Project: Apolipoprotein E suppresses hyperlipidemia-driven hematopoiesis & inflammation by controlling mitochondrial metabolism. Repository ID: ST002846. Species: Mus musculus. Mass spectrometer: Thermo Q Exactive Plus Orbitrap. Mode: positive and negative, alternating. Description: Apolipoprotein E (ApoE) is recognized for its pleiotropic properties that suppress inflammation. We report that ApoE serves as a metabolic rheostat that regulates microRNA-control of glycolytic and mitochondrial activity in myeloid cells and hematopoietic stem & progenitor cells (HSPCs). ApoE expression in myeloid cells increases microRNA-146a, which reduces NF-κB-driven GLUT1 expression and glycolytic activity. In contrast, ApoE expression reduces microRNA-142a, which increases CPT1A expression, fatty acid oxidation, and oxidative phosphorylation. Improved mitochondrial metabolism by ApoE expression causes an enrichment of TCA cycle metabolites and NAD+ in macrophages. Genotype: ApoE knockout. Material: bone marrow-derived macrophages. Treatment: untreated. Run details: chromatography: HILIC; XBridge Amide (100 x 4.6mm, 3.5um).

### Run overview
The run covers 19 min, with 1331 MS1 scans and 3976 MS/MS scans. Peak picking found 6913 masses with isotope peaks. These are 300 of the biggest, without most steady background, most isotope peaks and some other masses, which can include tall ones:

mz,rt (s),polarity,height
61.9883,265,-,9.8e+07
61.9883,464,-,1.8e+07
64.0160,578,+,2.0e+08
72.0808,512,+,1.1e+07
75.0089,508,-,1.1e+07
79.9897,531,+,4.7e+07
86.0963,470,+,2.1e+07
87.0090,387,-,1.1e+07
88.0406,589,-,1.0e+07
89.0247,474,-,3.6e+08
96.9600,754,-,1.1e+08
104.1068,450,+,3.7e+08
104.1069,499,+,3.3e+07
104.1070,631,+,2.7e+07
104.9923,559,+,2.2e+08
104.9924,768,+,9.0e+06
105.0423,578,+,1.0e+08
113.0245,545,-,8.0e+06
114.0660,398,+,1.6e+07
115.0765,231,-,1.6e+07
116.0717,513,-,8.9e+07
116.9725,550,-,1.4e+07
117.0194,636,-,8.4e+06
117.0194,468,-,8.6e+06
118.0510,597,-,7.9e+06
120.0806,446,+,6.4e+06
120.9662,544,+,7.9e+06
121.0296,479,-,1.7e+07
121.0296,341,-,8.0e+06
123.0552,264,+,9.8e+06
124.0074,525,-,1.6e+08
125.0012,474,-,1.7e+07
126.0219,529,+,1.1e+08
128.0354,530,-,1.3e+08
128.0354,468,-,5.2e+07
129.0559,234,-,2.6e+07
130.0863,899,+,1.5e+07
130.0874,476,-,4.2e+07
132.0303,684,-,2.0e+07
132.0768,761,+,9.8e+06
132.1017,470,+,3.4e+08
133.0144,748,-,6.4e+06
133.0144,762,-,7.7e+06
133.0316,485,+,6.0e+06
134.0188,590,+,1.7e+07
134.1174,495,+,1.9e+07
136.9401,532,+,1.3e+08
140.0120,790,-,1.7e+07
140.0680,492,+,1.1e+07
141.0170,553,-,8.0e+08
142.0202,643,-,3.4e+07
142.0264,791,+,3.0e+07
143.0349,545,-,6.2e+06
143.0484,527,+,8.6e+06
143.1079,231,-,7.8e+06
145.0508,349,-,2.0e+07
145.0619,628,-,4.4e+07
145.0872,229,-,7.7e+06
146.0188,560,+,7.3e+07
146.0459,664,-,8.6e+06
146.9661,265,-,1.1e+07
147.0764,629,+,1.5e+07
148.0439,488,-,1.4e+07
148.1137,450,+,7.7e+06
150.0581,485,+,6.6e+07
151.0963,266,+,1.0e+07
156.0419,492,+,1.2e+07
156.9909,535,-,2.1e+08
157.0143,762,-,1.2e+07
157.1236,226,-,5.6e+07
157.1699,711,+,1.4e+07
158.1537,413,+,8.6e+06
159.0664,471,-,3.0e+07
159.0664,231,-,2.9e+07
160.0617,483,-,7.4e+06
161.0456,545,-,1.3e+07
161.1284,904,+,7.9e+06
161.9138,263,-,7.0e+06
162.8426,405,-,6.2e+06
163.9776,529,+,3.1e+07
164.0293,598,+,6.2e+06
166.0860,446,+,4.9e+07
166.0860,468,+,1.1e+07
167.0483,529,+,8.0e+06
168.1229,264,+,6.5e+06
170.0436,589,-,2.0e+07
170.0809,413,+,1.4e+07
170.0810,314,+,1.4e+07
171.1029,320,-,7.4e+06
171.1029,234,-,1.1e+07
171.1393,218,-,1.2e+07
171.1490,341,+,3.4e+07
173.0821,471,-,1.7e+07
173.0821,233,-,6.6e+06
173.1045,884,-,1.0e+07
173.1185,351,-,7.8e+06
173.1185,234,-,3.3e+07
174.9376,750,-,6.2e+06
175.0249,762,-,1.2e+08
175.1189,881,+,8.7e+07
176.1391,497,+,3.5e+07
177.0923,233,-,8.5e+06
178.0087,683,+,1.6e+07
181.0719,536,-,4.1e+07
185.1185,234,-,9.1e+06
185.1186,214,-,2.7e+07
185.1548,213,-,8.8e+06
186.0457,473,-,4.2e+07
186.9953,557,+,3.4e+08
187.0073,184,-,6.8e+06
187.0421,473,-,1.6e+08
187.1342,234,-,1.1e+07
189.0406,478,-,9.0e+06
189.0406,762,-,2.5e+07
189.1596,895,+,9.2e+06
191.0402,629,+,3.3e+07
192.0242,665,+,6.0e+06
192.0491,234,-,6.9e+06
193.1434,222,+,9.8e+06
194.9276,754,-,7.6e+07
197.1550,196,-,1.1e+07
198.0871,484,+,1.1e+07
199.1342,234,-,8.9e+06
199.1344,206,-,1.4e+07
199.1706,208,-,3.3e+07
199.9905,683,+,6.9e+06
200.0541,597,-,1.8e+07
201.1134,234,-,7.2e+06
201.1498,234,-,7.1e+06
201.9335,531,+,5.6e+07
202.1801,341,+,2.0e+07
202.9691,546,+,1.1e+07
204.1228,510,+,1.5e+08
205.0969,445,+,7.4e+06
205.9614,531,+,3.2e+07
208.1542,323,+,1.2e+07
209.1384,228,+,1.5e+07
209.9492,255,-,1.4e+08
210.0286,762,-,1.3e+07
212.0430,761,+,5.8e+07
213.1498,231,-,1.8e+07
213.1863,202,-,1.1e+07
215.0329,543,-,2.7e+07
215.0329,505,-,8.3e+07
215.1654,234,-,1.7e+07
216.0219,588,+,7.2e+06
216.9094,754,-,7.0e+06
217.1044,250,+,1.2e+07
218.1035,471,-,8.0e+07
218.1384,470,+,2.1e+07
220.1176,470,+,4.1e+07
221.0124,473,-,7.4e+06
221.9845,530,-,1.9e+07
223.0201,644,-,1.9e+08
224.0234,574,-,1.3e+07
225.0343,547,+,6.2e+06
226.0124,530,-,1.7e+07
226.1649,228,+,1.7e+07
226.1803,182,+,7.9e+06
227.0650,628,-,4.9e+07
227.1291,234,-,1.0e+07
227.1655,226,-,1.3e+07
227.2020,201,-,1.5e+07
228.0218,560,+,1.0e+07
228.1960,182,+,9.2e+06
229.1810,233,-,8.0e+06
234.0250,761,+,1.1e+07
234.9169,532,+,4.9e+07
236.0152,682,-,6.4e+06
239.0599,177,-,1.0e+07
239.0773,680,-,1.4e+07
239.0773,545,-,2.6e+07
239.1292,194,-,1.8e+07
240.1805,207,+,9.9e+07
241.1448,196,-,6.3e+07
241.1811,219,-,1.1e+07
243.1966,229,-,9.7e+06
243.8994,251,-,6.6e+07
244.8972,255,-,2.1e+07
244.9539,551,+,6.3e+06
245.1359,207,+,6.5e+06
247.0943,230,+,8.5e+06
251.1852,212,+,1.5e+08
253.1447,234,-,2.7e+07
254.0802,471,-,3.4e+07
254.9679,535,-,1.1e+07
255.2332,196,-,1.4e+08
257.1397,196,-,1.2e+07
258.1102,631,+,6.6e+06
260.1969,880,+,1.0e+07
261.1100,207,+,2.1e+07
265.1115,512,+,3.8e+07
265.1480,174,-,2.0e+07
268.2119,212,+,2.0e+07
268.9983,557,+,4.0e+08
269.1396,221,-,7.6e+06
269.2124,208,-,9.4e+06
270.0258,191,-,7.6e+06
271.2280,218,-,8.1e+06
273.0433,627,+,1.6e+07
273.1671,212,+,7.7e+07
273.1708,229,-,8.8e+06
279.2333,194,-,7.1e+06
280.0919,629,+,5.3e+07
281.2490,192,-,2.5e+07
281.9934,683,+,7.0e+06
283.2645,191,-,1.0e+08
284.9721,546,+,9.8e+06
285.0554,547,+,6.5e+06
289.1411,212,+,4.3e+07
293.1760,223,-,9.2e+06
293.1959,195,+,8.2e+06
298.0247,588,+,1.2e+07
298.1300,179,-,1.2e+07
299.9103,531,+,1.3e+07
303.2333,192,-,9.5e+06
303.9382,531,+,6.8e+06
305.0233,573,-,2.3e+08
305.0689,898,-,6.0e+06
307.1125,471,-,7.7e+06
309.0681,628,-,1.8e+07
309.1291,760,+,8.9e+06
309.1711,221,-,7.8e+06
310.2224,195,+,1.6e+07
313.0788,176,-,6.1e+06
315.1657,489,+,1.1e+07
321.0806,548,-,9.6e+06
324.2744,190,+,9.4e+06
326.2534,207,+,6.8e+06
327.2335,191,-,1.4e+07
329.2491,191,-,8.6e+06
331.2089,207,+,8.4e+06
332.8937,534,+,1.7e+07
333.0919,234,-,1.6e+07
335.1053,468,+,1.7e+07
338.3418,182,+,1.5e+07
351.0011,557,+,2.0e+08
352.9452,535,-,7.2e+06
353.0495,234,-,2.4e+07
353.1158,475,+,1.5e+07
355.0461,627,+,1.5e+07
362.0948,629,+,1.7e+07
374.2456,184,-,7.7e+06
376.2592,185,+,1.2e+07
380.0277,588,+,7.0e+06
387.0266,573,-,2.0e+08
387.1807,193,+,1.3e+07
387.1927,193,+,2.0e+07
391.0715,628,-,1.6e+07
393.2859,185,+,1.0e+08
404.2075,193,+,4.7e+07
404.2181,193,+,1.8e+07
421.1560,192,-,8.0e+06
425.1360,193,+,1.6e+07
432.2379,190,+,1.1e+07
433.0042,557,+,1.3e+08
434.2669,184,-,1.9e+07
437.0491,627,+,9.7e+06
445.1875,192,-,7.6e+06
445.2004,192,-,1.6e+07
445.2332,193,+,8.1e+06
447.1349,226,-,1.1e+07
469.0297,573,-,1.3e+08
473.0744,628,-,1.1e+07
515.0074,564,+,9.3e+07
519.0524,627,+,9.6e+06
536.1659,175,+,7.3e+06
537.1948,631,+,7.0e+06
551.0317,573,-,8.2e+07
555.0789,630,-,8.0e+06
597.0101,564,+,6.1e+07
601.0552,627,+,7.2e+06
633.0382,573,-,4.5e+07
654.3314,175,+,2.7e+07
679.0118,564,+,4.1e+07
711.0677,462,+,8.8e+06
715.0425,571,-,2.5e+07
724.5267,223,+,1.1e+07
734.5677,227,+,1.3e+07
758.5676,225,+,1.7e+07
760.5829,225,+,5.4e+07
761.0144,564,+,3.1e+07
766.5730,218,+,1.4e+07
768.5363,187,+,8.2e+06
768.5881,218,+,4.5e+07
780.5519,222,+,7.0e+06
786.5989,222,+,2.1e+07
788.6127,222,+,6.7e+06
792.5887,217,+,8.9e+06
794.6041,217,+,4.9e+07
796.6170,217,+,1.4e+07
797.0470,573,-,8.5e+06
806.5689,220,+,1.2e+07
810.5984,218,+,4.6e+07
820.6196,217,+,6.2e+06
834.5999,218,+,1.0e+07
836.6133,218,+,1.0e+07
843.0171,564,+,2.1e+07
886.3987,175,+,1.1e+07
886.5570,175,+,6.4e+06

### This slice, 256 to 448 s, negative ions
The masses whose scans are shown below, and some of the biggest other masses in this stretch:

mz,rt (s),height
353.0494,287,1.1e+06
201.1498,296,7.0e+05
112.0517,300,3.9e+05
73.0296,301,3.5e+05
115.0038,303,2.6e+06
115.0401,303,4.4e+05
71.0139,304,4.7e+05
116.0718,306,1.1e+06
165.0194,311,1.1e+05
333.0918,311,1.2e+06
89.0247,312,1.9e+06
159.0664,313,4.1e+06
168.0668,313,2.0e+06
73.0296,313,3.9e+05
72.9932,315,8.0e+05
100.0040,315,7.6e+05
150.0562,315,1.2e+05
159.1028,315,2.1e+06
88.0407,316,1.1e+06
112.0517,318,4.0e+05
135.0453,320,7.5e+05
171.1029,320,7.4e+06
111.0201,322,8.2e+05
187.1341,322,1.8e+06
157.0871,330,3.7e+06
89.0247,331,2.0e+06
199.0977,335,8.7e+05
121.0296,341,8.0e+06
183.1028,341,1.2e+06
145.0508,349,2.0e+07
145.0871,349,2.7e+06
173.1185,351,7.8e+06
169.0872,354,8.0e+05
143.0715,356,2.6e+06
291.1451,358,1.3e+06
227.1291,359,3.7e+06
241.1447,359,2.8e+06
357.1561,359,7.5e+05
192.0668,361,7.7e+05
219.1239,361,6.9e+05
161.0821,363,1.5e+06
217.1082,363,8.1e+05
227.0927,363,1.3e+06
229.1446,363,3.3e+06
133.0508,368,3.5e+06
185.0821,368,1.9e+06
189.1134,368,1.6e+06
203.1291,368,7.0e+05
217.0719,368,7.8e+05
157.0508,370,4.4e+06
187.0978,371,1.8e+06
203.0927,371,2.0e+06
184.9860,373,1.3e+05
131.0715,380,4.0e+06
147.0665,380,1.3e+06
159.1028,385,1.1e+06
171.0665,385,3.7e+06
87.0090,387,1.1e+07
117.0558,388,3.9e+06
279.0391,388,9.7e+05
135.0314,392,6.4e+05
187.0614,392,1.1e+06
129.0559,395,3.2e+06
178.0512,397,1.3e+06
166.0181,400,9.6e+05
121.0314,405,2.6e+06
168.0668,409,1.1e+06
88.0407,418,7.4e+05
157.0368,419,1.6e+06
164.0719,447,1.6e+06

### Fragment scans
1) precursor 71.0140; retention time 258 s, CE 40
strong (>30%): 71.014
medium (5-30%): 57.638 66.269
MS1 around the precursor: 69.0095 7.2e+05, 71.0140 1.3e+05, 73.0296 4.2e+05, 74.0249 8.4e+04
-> Ion formula C3H3O2-; adduct and structure open. Another ion of the same compound would help confirm this.

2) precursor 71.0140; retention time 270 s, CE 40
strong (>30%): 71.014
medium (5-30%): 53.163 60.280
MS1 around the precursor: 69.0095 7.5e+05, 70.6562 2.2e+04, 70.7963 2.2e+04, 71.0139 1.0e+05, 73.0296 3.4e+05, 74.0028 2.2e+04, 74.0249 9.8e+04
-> Ion formula C3H3O2-; adduct and structure open. This scan alone may not settle the call.

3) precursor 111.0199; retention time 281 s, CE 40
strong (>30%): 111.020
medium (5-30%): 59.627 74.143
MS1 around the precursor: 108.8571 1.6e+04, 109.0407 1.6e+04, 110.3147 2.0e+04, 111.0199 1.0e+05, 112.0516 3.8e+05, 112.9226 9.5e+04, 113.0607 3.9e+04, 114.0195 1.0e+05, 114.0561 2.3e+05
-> Ion formula C4H3N2O2-; adduct and structure open. This scan alone may not settle the call.

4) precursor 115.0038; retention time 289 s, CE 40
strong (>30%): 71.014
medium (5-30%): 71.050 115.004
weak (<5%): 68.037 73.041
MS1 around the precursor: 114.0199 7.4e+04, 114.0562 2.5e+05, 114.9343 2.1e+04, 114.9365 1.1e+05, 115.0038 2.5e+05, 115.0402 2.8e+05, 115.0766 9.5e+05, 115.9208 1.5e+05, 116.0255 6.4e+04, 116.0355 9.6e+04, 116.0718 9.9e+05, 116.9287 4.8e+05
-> Ion C4H3O4-, likely [M-H]- of C4H4O4; structure open. The spectrum may be mixed.
Ranked candidates for C4H4O4 [M-H]-: Fumaric acid, O=C(O)C=CC(=O)O: 0.11 | 3-hydroxy-4-oxobut-2-enoic acid, O=CC(O)=CC(=O)O: 0.06 | 2-methyl-3-oxooxirane-2-carboxylic acid, CC1(C(=O)O)OC1=O: 0.03 | other: 0.80
Fragment ions: m/z 115.004 precursor | m/z 71.014 C3H3O2-

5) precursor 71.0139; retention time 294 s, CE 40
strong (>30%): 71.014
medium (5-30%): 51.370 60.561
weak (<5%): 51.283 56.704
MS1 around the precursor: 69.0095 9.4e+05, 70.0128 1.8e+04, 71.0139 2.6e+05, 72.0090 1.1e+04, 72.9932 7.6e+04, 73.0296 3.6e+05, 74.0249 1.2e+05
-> Ion formula C3H3O2-; adduct and structure open. Another ion of the same compound would help confirm this.

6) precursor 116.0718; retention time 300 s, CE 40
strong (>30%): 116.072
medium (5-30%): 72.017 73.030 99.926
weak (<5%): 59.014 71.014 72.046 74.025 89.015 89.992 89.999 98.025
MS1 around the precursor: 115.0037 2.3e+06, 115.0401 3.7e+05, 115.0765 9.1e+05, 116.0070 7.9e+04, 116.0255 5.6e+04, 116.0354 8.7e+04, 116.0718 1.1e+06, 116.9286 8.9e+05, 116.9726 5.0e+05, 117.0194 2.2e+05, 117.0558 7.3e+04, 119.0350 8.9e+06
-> Ion formula C5H10NO2-; adduct and structure open.

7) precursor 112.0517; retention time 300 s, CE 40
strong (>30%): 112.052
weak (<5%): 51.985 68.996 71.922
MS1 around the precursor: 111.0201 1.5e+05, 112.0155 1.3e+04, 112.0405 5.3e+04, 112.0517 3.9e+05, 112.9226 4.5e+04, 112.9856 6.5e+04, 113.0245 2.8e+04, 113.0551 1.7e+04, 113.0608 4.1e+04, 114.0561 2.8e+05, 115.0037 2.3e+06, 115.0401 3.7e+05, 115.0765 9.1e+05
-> Ion formula C4H6N3O-; adduct and structure open.

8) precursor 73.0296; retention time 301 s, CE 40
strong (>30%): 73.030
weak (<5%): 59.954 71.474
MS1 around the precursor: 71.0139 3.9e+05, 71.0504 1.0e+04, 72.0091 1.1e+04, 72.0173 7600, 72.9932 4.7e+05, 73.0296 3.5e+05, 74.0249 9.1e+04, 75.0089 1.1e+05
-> Tentative composition C3H5O2-. This scan alone may not settle the call. The spectrum may be mixed.

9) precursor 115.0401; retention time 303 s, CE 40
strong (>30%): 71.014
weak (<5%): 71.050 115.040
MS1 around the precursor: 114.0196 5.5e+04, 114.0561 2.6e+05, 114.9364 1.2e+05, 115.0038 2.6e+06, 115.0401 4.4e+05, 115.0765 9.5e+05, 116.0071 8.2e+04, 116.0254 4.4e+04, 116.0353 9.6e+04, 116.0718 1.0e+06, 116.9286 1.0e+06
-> Tentatively 2-Oxopentanoic acid, CCCC(=O)C(=O)O or a related isomer (C5H8O3, [M-H]-). The spectrum may be mixed.
Ranked candidates for C5H8O3 [M-H]-: 2-Oxopentanoic acid, CCCC(=O)C(=O)O: 0.41 | 4-hydroxy-3-methylbut-2-enoic acid, CC(=CC(=O)O)CO: 0.08 | O=C1CC(O)CC1O (in silico): 0.03 | other: 0.48
Fragment ions: m/z 115.040 precursor | m/z 71.014 C3H3O2-

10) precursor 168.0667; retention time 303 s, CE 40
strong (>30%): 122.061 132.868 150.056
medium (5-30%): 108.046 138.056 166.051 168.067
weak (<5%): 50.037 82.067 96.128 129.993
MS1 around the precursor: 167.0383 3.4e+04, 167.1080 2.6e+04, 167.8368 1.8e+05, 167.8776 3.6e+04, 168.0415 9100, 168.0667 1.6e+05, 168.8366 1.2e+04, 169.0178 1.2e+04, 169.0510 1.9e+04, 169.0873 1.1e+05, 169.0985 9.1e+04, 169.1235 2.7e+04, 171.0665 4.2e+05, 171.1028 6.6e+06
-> Ion formula C8H10NO3-; adduct and structure open. The spectrum may be mixed.

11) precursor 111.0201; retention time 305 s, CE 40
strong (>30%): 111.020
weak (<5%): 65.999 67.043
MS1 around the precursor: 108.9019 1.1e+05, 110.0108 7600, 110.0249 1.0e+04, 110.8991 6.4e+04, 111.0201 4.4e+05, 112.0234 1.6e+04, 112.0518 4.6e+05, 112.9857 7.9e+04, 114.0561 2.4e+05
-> Tentative composition C4H3N2O2-. This scan alone may not settle the call.
Fragment ions: m/z 111.020 precursor | m/z 65.999 C3NO-

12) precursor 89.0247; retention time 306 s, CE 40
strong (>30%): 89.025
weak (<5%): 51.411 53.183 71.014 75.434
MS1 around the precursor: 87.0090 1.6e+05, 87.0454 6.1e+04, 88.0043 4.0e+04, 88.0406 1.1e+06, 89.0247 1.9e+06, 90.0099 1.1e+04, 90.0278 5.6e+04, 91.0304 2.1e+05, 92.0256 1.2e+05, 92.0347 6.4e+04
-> Ion formula C3H5O3-; adduct and structure open. This scan alone may not settle the call.

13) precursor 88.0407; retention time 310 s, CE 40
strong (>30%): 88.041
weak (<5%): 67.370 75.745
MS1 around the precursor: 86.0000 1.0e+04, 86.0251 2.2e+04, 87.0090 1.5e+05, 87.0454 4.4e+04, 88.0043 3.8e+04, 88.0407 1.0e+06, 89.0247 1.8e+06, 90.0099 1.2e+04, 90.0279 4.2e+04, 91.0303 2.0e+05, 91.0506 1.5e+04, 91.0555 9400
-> Ion formula C3H6NO2-; adduct and structure open. This scan alone may not settle the call.

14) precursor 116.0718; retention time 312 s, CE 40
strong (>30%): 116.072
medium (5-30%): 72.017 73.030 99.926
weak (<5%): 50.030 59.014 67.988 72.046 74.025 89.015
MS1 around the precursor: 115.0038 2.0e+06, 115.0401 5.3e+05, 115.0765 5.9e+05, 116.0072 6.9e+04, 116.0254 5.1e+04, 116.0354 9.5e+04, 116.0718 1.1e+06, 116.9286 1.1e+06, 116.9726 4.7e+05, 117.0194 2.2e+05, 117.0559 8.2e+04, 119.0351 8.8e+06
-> Ion formula C5H10NO2-; adduct and structure open.

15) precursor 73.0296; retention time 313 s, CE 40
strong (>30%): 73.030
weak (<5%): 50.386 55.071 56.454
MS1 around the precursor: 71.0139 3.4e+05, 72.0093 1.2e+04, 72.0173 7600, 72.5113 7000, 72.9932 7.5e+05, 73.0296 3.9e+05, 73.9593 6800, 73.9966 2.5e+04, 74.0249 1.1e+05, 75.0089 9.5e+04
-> Tentative composition C3H5O2-. This scan alone may not settle the call. The spectrum may be mixed.

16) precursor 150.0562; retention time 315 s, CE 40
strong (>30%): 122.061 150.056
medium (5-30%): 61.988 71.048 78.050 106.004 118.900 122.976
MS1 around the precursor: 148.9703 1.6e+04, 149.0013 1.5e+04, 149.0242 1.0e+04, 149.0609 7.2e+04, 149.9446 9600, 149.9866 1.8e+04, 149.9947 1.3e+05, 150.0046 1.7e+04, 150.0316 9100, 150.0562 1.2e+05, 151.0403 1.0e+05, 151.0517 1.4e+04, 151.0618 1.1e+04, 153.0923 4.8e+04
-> Ion formula C8H8NO2-; adduct and structure open. The spectrum may be mixed.

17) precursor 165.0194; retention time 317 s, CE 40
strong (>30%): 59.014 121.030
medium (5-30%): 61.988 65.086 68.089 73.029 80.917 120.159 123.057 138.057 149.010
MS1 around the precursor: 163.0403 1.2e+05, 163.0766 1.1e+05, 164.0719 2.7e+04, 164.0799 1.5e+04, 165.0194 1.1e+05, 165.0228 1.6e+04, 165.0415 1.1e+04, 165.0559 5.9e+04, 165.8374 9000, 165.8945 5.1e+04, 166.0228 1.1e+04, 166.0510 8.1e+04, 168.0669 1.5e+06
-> Ion formula C8H5O4-; adduct and structure open.

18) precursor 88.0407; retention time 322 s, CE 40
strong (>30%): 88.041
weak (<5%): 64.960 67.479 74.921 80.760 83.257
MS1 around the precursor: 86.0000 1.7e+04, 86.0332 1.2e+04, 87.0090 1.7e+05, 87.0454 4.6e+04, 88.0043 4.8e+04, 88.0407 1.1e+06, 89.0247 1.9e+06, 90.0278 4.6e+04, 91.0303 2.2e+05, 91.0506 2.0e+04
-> Tentative composition C3H6NO2-. This scan alone may not settle the call.

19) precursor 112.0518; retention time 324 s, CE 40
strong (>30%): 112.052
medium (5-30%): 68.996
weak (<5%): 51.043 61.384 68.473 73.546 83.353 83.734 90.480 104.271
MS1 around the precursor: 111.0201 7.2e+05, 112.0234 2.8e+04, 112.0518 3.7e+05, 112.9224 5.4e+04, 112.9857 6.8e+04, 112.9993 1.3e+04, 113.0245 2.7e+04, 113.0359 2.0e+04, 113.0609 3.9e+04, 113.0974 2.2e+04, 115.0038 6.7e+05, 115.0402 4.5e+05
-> Tentative composition C4H6N3O-. This scan alone may not settle the call.

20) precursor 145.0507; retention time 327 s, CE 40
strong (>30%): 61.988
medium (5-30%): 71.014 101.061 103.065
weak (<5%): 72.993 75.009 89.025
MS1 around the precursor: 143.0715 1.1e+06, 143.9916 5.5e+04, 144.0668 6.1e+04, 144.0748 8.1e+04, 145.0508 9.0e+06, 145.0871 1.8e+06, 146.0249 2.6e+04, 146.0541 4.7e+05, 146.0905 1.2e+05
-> Ion formula C6H9O4-; adduct and structure open. Some main peaks are unassigned, so the spectrum may be mixed.

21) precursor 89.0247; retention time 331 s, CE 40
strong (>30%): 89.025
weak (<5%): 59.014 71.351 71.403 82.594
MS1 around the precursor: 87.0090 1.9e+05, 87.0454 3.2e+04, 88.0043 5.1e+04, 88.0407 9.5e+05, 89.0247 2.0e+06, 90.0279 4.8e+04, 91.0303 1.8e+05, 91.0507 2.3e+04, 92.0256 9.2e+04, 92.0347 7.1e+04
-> Ion formula C3H5O3-; adduct and structure open. This scan alone may not settle the call.

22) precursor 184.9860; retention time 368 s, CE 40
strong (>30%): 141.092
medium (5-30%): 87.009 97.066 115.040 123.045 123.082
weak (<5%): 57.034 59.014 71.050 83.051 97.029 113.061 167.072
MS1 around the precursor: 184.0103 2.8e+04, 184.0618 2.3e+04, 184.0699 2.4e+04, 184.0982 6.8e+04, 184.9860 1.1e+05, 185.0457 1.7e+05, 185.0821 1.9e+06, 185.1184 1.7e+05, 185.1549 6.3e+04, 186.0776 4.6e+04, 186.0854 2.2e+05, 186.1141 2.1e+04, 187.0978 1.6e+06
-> Low-mass fragments fit 87.009 C3H3O3-. The spectrum may be mixed.

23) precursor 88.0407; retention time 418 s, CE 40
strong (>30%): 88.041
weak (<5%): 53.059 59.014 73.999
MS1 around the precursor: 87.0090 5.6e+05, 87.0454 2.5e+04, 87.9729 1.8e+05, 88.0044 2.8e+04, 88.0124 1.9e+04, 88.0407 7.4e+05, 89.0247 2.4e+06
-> Tentative composition C3H6NO2-.

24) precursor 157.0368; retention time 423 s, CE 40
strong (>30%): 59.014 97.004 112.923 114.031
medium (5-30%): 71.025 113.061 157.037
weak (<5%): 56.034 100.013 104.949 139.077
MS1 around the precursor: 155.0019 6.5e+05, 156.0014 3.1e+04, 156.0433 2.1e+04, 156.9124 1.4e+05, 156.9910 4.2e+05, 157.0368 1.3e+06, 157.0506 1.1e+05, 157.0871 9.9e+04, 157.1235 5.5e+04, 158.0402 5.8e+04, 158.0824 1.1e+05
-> Likely Allantoin, NC(=O)NC1N=C(O)N=C1O (C4H6N4O3, [M-H]-).
Ranked candidates for C4H6N4O3 [M-H]-: Allantoin, NC(=O)NC1N=C(O)N=C1O: 0.80 | (5-hydroxy-2-oxo-1H-imidazol-3-yl)urea, NC(=O)Nn1cc(O)[nH]c1=O: 0.03 | other: 0.17
Fragment ions: m/z 157.037 precursor | m/z 114.031 C3H4N3O2- | m/z 97.004 C3HN2O2- | m/z 71.025 C2H3N2O- | m/z 59.014 C2H3O2-

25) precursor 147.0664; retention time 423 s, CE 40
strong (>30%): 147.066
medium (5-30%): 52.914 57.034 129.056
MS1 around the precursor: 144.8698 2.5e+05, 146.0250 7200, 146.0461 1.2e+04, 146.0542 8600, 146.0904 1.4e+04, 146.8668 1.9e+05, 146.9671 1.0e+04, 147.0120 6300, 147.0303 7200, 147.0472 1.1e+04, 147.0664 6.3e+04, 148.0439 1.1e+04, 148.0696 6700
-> Ion C6H11O4-, likely [M-H]- of C6H12O4; structure open. The spectrum may be mixed.
Ranked candidates for C6H12O4 [M-H]-: Mevalonate, CC(O)(CCO)CC(=O)O: 0.41 | 1,3,5-trihydroxy-4-methylpentan-2-one, CC(CO)C(O)C(=O)CO (in silico): 0.05 | other: 0.54
Fragment ions: m/z 147.066 precursor | m/z 129.056 C6H9O3- | m/z 57.034 C3H5O-

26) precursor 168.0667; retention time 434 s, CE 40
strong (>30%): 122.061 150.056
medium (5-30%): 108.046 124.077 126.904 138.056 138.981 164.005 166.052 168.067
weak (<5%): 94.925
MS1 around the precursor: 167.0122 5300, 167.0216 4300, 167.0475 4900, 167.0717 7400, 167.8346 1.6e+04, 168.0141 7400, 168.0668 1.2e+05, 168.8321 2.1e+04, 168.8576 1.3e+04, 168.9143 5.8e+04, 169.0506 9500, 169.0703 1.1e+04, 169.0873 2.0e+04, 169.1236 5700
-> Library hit: pyridoxine; C8H11NO3; [M-H]-; n1cc(CO)c(CO)c(O)c1C.
Fragment ions: m/z 168.067 precursor | m/z 150.056 C8H8NO2- | m/z 138.056 C7H8NO2- | m/z 122.061 C7H8NO- | m/z 108.046 C6H6NO-

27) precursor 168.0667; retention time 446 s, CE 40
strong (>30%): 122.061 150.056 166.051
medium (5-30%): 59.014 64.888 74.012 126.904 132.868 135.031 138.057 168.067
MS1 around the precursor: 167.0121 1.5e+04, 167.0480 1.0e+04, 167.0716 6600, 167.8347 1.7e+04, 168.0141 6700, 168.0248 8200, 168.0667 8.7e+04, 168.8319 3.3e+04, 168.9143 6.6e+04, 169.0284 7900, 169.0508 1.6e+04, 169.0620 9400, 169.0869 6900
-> Neutral formula C8H11NO3 ([M-H]-); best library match pyridoxine, SMILES OCc1c(CO)cnc(C)c1O.
Fragment ions: m/z 168.067 precursor | m/z 150.056 C8H8NO2- | m/z 138.057 C7H8NO2- | m/z 122.061 C7H8NO-

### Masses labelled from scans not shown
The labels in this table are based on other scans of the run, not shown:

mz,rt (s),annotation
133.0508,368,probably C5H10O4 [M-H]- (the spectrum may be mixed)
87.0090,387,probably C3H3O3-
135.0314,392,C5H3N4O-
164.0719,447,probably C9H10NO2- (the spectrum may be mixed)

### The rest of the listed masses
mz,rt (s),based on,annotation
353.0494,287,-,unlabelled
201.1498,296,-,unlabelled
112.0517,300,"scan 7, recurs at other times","probably C4H6N3O- (perhaps background, or a peak's tail)"
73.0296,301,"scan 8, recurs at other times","tentatively C3H5O2- (the spectrum may be mixed) (perhaps background, or a peak's tail)"
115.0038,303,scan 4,probably C4H4O4 [M-H]- (the spectrum may be mixed)
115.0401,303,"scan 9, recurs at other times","tentatively 2-Oxopentanoic acid or an isomer, C5H8O3 [M-H]- (the spectrum may be mixed) (perhaps background, or a peak's tail)"
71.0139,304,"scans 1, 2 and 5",probably C3H3O2-
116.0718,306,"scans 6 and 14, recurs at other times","probably C5H10NO2- (perhaps background, or a peak's tail)"
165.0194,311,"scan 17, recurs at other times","probably C8H5O4- (perhaps background, or a peak's tail)"
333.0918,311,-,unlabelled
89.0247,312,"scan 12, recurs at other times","probably C3H5O3- (perhaps background, or a peak's tail)"
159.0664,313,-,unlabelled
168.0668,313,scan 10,probably C8H10NO3- (the spectrum may be mixed)
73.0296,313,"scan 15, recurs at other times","tentatively C3H5O2- (the spectrum may be mixed) (perhaps background, or a peak's tail)"
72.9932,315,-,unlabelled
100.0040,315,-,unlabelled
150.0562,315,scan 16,probably C8H8NO2- (the spectrum may be mixed)
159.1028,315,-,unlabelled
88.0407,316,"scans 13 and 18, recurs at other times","probably C3H6NO2- (perhaps background, or a peak's tail)"
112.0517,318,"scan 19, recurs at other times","tentatively C4H6N3O- (perhaps background, or a peak's tail)"
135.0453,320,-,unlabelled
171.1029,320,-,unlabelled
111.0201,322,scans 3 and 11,probably C4H3N2O2-
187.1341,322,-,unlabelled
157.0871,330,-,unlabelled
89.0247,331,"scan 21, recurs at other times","probably C3H5O3- (perhaps background, or a peak's tail)"
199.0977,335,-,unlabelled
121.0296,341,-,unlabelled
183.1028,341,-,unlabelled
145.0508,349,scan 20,probably C6H9O4- (the spectrum may be mixed)
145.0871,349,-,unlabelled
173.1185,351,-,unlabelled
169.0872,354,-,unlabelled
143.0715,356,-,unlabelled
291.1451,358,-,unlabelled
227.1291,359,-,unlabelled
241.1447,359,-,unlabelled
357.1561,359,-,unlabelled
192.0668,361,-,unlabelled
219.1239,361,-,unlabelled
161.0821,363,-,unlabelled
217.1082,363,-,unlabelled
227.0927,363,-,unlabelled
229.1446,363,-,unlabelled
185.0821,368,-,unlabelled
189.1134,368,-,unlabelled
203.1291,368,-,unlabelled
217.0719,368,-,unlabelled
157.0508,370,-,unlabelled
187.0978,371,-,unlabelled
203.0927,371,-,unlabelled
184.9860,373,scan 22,unlabelled
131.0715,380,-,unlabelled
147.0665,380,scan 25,probably C6H12O4 [M-H]- (the spectrum may be mixed)
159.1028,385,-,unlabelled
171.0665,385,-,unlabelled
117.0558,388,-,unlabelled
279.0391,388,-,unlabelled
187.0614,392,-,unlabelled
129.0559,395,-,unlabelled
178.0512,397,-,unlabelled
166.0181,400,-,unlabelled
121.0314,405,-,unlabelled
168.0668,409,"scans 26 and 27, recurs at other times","putatively pyridoxine, C8H11NO3 [M-H]- (perhaps background, or a peak's tail)"
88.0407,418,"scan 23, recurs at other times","tentatively C3H6NO2- (perhaps background, or a peak's tail)"
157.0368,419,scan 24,"likely Allantoin, C4H6N4O3 [M-H]-"